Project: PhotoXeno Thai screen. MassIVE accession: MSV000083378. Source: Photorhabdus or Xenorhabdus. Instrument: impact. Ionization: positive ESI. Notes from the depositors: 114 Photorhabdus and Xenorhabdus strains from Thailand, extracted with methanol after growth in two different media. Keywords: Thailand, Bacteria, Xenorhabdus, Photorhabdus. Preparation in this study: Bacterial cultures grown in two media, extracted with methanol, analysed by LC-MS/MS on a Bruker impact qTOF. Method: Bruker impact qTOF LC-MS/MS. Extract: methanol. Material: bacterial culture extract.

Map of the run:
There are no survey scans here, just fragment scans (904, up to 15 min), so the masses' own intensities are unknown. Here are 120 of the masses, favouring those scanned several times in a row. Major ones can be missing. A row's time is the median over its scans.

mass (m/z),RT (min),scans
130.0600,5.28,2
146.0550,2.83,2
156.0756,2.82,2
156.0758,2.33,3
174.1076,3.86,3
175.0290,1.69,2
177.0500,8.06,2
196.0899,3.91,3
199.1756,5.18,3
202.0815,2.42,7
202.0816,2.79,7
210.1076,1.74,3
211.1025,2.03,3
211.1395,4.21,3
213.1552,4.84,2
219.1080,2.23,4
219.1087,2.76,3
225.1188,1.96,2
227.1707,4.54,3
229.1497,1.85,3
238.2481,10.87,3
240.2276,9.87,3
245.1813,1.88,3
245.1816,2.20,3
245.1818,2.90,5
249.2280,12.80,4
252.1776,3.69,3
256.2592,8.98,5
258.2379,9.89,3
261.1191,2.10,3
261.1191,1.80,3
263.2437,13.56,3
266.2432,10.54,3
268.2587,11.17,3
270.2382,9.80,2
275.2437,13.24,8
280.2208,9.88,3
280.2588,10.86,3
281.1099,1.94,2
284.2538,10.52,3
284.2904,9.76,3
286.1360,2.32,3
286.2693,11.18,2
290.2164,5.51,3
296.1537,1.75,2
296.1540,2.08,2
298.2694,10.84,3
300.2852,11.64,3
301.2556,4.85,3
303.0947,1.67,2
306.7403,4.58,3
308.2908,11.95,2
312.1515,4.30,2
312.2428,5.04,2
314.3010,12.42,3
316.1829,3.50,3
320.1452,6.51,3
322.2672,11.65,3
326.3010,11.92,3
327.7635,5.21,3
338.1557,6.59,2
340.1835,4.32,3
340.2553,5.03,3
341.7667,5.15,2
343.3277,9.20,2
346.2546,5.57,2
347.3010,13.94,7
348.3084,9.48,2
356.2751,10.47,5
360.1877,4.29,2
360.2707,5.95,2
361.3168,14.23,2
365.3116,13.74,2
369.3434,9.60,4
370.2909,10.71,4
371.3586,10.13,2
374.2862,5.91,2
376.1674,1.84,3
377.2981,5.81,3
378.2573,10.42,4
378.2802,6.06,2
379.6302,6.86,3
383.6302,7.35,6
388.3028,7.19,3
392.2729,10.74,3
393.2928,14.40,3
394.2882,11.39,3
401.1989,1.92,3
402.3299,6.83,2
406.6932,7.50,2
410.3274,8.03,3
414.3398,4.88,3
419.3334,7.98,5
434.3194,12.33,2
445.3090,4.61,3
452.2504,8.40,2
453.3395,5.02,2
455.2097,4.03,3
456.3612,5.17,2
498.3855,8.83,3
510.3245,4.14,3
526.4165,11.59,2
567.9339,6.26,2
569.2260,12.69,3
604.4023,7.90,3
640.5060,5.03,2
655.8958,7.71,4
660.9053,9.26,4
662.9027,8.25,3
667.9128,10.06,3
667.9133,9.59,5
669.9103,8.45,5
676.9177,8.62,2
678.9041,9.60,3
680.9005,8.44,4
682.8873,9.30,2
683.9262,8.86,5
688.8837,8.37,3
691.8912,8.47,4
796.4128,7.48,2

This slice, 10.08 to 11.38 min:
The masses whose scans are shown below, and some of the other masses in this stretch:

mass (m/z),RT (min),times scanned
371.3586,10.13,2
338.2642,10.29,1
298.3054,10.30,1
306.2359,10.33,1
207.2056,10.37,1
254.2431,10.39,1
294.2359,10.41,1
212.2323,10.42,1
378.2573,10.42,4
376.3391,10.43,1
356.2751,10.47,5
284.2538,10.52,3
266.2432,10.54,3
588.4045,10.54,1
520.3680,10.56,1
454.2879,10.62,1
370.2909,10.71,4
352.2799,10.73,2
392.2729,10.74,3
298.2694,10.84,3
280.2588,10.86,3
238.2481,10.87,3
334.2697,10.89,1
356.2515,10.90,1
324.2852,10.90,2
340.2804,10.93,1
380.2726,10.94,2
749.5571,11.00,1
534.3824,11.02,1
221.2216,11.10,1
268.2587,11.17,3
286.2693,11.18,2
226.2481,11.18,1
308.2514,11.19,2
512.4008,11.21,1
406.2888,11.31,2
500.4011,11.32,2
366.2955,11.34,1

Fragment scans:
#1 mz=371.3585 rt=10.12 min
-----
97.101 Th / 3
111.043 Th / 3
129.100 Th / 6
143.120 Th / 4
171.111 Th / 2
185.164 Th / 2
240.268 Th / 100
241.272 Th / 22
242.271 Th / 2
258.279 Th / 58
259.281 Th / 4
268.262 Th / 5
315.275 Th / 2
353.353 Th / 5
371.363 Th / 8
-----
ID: C22H47N2O2+; most likely C22H46N2O2 as [M+H]+. No structure assigned. (p = 0.93).
Peak formulas, by exact mass:
240.268 = C16H34N+
258.279 = C16H36NO+
268.262 = C17H34NO+
353.353 = C22H45N2O+ (loss of H2O)
371.363 = precursor

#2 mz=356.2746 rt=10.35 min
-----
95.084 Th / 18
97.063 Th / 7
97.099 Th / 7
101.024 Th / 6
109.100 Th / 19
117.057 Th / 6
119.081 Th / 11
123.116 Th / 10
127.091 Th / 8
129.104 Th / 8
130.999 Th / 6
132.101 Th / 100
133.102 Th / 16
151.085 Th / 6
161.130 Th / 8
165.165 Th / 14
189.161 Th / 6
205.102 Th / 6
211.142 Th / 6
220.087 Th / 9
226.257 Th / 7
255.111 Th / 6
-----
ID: Best ion formula, uncertain: C20H38NO4+. (p = 0.60).
Peak formulas, by exact mass:
95.084 = C7H11+
97.063 = C6H9O+
101.024 = C4H5O3+
109.100 = C8H13+
123.116 = C9H15+
132.101 = C6H14NO2+
161.130 = C12H17+
189.161 = C14H21+

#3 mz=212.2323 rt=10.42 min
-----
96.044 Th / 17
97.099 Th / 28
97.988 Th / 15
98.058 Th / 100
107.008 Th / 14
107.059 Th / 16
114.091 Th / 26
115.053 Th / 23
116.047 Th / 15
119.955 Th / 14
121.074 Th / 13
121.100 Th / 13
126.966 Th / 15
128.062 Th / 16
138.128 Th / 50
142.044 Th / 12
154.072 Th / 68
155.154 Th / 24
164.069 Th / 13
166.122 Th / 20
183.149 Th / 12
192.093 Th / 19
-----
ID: No confident formula. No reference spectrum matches.

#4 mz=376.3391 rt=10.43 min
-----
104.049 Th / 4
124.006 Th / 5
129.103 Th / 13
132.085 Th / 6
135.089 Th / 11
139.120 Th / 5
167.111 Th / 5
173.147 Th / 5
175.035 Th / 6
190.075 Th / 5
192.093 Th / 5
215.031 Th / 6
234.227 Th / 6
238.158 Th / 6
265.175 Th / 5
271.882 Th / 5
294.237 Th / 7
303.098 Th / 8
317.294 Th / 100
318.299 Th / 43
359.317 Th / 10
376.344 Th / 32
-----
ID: Tentative formulas, best first: C21H46NO4+, score 0.36. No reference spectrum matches.

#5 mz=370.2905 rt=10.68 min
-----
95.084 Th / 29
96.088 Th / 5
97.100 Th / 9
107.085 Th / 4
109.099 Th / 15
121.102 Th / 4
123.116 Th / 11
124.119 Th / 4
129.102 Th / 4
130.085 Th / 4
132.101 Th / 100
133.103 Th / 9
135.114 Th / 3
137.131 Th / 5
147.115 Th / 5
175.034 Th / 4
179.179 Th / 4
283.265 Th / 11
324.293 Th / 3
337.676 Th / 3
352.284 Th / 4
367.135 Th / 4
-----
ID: Best ion formula, uncertain: C21H40NO4+. (p = 0.80).
Peak formulas, by exact mass:
95.084 = C7H11+
97.100 = C7H13+
107.085 = C8H11+
109.099 = C8H13+
121.102 = C9H13+
123.116 = C9H15+
132.101 = C6H14NO2+
137.131 = C10H17+
147.115 = C11H15+
352.284 = C21H38NO3+ (loss of H2O)

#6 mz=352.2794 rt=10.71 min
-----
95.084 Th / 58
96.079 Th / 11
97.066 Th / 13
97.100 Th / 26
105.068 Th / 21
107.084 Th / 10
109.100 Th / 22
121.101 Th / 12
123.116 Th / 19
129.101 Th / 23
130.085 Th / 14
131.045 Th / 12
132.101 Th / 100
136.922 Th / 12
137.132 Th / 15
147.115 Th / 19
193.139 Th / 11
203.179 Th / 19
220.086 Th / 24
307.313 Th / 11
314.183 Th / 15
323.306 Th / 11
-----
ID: Best ion formula, uncertain: C21H38NO3+. (p = 0.58).
Peak formulas, by exact mass:
95.084 = C7H11+
96.079 = C6H10N+
97.066 = C6H9O+
97.100 = C7H13+
105.068 = C8H9+
107.084 = C8H11+
109.100 = C8H13+
121.101 = C9H13+
123.116 = C9H15+
130.085 = C6H12NO2+
132.101 = C6H14NO2+
137.132 = C10H17+
147.115 = C11H15+
203.179 = C15H23+

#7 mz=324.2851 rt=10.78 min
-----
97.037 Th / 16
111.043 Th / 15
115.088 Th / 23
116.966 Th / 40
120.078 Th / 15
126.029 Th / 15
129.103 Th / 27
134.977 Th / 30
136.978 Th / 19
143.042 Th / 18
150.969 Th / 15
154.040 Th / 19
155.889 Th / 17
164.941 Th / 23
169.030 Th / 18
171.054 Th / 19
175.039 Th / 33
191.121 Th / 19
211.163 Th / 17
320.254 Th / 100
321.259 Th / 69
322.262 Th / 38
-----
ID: No confident formula. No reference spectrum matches.

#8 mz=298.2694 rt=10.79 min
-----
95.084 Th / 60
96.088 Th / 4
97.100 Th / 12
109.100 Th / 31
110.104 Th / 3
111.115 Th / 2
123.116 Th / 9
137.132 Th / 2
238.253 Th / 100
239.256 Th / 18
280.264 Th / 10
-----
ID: C18H36NO2+; most likely C18H35NO2 as [M+H]+. No structure assigned. (p = 0.73).
Candidates for C18H35NO2 [M+H]+, with the chance of each:
CC(=O)NCCCCCCCC=CCCCCCCCO (in silico), p=0.12
C=CCCCCCCCCCCCC(O)C(C)NC(C)=O (in silico), p=0.03
none of these, p=0.85
Peak formulas, by exact mass:
95.084 = C7H11+
97.100 = C7H13+
109.100 = C8H13+
123.116 = C9H15+
238.253 = C16H32N+ (loss of C2H4O2)
280.264 = C18H34NO+ (loss of H2O)

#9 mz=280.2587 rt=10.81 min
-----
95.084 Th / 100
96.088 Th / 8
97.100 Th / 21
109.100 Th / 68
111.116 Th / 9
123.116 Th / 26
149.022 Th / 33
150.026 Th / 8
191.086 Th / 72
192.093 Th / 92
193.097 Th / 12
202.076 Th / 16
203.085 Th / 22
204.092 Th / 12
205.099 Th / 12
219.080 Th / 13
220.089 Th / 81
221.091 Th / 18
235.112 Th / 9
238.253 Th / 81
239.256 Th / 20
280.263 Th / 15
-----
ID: Elutes with scan 8, and the two masses fit one molecule, C18H35NO2, as [M+H]+ there and [M+H-H2O]+ here. That would make the ion C18H34NO+.

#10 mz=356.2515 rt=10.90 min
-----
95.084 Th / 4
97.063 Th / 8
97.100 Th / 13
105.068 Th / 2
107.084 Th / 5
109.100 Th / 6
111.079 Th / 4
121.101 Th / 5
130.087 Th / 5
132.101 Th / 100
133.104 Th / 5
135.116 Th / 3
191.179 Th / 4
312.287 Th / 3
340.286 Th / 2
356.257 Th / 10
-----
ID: C21H35NNaO2+; most likely C21H35NO2 as [M+Na]+. No structure assigned. (p = 0.89). Likely class: Benzene and substituted derivatives. Another ion of the same compound would help confirm this.
Peak formulas, by exact mass:
97.100 = C7H13+
109.100 = C8H13+
121.101 = C9H13+
130.087 = C6H12NO2+
132.101 = C6H14NO2+
191.179 = C14H23+
356.257 = precursor

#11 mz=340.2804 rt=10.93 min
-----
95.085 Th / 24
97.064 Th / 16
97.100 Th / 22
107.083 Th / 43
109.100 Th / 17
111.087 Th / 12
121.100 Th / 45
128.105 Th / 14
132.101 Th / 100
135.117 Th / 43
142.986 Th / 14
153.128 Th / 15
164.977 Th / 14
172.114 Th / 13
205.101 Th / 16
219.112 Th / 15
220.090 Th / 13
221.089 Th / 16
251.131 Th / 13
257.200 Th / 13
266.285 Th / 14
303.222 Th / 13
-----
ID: Best ion formula, uncertain: C20H38NO3+. (p = 0.87).
Peak formulas, by exact mass:
95.085 = C7H11+
97.064 = C6H9O+
97.100 = C7H13+
107.083 = C8H11+
109.100 = C8H13+
121.100 = C9H13+
128.105 = C7H14NO+
132.101 = C6H14NO2+
135.117 = C10H15+
153.128 = C10H17O+
266.285 = C18H36N+ (loss of C2H2O3)

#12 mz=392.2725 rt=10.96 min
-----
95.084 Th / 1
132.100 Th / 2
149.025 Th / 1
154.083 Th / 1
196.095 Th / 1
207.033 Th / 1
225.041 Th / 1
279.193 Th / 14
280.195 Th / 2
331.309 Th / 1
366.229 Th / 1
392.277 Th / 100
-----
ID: Best ion formula, uncertain: C21H39NNaO4+. Another ion of the same compound would help confirm this. (p = 0.67).
Peak formulas, by exact mass:
132.100 = C6H14NO2+
154.083 = C6H13NNaO2+
392.277 = precursor

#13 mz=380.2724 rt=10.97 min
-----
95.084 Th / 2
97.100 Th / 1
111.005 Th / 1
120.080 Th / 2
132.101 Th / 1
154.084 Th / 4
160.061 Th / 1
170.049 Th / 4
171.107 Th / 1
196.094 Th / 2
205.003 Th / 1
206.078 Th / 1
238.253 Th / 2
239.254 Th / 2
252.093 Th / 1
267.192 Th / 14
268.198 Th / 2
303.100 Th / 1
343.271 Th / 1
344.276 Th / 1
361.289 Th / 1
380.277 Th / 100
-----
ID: Neutral losses: C2H8NO4P to 239.254. Fragments with one fitting formula: 97.100 C7H13+. No confident formula. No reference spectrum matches.

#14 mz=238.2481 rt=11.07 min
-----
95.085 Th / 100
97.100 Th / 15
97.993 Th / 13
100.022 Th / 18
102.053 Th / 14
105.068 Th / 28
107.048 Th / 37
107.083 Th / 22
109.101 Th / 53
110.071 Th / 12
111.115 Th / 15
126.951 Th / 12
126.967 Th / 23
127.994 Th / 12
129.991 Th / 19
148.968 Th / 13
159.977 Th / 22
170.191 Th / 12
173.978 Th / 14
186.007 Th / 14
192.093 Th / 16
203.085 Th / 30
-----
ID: Fragments with one fitting formula: 111.115 C8H15+. No confident formula. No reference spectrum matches.

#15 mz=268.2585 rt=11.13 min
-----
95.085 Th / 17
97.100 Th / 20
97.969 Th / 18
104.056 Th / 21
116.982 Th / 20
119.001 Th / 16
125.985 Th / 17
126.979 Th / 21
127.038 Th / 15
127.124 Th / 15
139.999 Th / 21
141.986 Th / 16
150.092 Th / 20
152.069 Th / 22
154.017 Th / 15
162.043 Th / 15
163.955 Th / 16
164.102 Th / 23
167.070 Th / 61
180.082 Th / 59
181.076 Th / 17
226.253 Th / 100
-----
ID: Ion formula C17H34NO+; adduct and structure open. A better scan would help confirm this. Much of the strong signal is not assigned to this ion.

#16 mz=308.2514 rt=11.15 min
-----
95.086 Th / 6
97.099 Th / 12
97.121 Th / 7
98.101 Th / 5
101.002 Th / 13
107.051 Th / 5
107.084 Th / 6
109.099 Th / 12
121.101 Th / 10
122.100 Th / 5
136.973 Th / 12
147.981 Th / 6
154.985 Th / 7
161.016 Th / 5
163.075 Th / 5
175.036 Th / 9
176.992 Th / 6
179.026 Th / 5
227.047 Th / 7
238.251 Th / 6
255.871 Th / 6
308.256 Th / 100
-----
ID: Ion formula C17H35NNaO2+; adduct and structure open. Another ion of the same compound would help confirm this.

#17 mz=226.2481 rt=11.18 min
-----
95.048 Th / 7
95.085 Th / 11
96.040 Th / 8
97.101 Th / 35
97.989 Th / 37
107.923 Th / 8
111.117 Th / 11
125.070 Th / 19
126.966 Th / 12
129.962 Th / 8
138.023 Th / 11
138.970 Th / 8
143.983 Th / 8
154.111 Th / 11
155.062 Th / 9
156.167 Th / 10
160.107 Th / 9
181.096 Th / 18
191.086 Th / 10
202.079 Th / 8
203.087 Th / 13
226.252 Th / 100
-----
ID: No confident formula. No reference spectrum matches.

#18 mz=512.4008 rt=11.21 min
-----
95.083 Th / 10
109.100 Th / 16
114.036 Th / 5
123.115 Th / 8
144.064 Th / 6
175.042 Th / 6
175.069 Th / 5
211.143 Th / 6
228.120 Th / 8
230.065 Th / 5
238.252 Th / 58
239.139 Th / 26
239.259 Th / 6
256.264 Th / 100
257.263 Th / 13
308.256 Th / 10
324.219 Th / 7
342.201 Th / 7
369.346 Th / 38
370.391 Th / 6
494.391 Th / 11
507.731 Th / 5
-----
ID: Best ion formula, uncertain: C28H54N3O5+. (p = 0.51).
Peak formulas, by exact mass:
95.083 = C7H11+
109.100 = C8H13+
123.115 = C9H15+
144.064 = C6H10NO3+
175.069 = C6H11N2O4+
211.143 = C11H19N2O2+
228.120 = C11H18NO4+
238.252 = C16H32N+
256.264 = C16H34NO+
324.219 = C18H30NO4+
342.201 = C16H28N3O5+
494.391 = C28H52N3O4+ (loss of H2O)

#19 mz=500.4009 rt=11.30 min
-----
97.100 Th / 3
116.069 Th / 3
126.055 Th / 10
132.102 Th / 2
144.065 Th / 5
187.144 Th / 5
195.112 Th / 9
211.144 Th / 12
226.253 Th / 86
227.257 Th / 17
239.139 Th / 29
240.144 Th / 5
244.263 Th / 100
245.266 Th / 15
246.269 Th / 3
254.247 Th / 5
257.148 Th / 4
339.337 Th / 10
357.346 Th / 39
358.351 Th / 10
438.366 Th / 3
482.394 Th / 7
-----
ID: Best ion formula, uncertain: C27H54N3O5+. (p = 0.61).
Peak formulas, by exact mass:
126.055 = C6H8NO2+
144.065 = C6H10NO3+
187.144 = C9H19N2O2+
195.112 = C10H15N2O2+
211.144 = C11H19N2O2+
226.253 = C15H32N+
244.263 = C15H34NO+
254.247 = C16H32NO+
257.148 = C12H21N2O4+
339.337 = C21H43N2O+
482.394 = C27H52N3O4+ (loss of H2O)

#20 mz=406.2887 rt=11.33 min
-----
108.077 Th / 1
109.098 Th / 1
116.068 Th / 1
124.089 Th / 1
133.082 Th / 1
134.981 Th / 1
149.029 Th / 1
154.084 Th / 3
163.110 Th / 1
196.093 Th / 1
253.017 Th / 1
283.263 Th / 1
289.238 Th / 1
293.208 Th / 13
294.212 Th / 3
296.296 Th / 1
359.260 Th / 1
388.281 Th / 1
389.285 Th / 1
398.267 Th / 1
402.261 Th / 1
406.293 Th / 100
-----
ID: Best ion formula, uncertain: C22H41NNaO4+. Another ion of the same compound would help confirm this. (p = 0.71).
Peak formulas, by exact mass:
108.077 = C5H11NNa+
116.068 = C5H10NO2+
163.110 = C11H15O+
196.093 = C8H15NNaO3+
283.263 = C18H35O2+
296.296 = C19H38NO+
388.281 = C22H39NNaO3+ (loss of H2O)
406.293 = precursor

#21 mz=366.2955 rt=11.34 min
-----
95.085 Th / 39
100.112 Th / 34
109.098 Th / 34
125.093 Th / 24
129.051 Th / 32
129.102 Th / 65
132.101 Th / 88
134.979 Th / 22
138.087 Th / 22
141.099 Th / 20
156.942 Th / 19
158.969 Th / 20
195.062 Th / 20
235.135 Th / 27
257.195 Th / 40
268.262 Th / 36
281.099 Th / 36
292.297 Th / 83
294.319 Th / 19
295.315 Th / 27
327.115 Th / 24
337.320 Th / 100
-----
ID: Best ion formula, uncertain: C22H40NO3+. A better scan would help confirm this. Much of the strong signal is not assigned to this ion.

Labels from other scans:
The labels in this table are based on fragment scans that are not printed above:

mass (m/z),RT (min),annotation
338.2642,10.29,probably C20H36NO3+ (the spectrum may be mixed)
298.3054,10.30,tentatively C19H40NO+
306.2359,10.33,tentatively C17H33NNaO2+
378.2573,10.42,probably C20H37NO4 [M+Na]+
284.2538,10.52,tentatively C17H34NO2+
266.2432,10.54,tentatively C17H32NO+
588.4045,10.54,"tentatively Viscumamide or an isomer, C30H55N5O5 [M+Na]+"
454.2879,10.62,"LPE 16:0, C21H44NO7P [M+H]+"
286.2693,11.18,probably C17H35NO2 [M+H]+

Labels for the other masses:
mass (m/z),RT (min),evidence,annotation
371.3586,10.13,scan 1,probably C22H46N2O2 [M+H]+
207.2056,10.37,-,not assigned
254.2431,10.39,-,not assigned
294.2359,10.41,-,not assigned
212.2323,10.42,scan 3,not assigned
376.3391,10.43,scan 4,not assigned
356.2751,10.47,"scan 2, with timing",probably [M+H]+ of the molecule that gives 378.2573 (C20H37NO4)
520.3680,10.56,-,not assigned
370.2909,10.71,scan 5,tentatively C21H40NO4+
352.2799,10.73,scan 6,tentatively C21H38NO3+
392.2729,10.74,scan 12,tentatively C21H39NNaO4+
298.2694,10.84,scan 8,probably C18H35NO2 [M+H]+
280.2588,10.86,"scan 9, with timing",probably [M+H-H2O]+ of the molecule that gives 298.2694 (C18H35NO2)
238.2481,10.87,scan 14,not assigned
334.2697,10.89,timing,probably [M+H]+ of the molecule that gives 356.2515 (C21H35NO2)
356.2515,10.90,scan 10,probably C21H35NO2 [M+Na]+
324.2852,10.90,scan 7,not assigned
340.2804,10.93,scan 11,tentatively C20H38NO3+
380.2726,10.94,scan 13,not assigned
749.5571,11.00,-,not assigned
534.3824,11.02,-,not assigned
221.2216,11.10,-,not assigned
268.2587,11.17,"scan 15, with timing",probably [M+H-H2O]+ of the molecule that gives 286.2693 (C17H35NO2)
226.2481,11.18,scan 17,not assigned
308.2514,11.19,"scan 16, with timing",probably [M+Na]+ of the molecule that gives 286.2693 (C17H35NO2)
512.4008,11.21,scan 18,tentatively C28H54N3O5+
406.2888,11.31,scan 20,tentatively C22H41NNaO4+
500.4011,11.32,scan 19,tentatively C27H54N3O5+
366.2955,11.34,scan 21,tentatively C22H40NO3+ (the spectrum may be mixed)

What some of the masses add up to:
- At 10.42 min, 2 masses probably come from one molecule, C20H37NO4: 378.2573 [M+Na]+ and 356.2751 [M+H]+.
- At 10.84 min, 2 masses probably come from one molecule, C18H35NO2: 298.2694 [M+H]+ and 280.2588 [M+H-H2O]+.
- At 10.90 min, 2 masses probably come from one molecule, C21H35NO2: 356.2515 [M+Na]+ and 334.2697 [M+H]+.
- At 11.18 min, 3 masses probably come from one molecule, C17H35NO2: 286.2693 [M+H]+, 308.2514 [M+Na]+ and 268.2587 [M+H-H2O]+.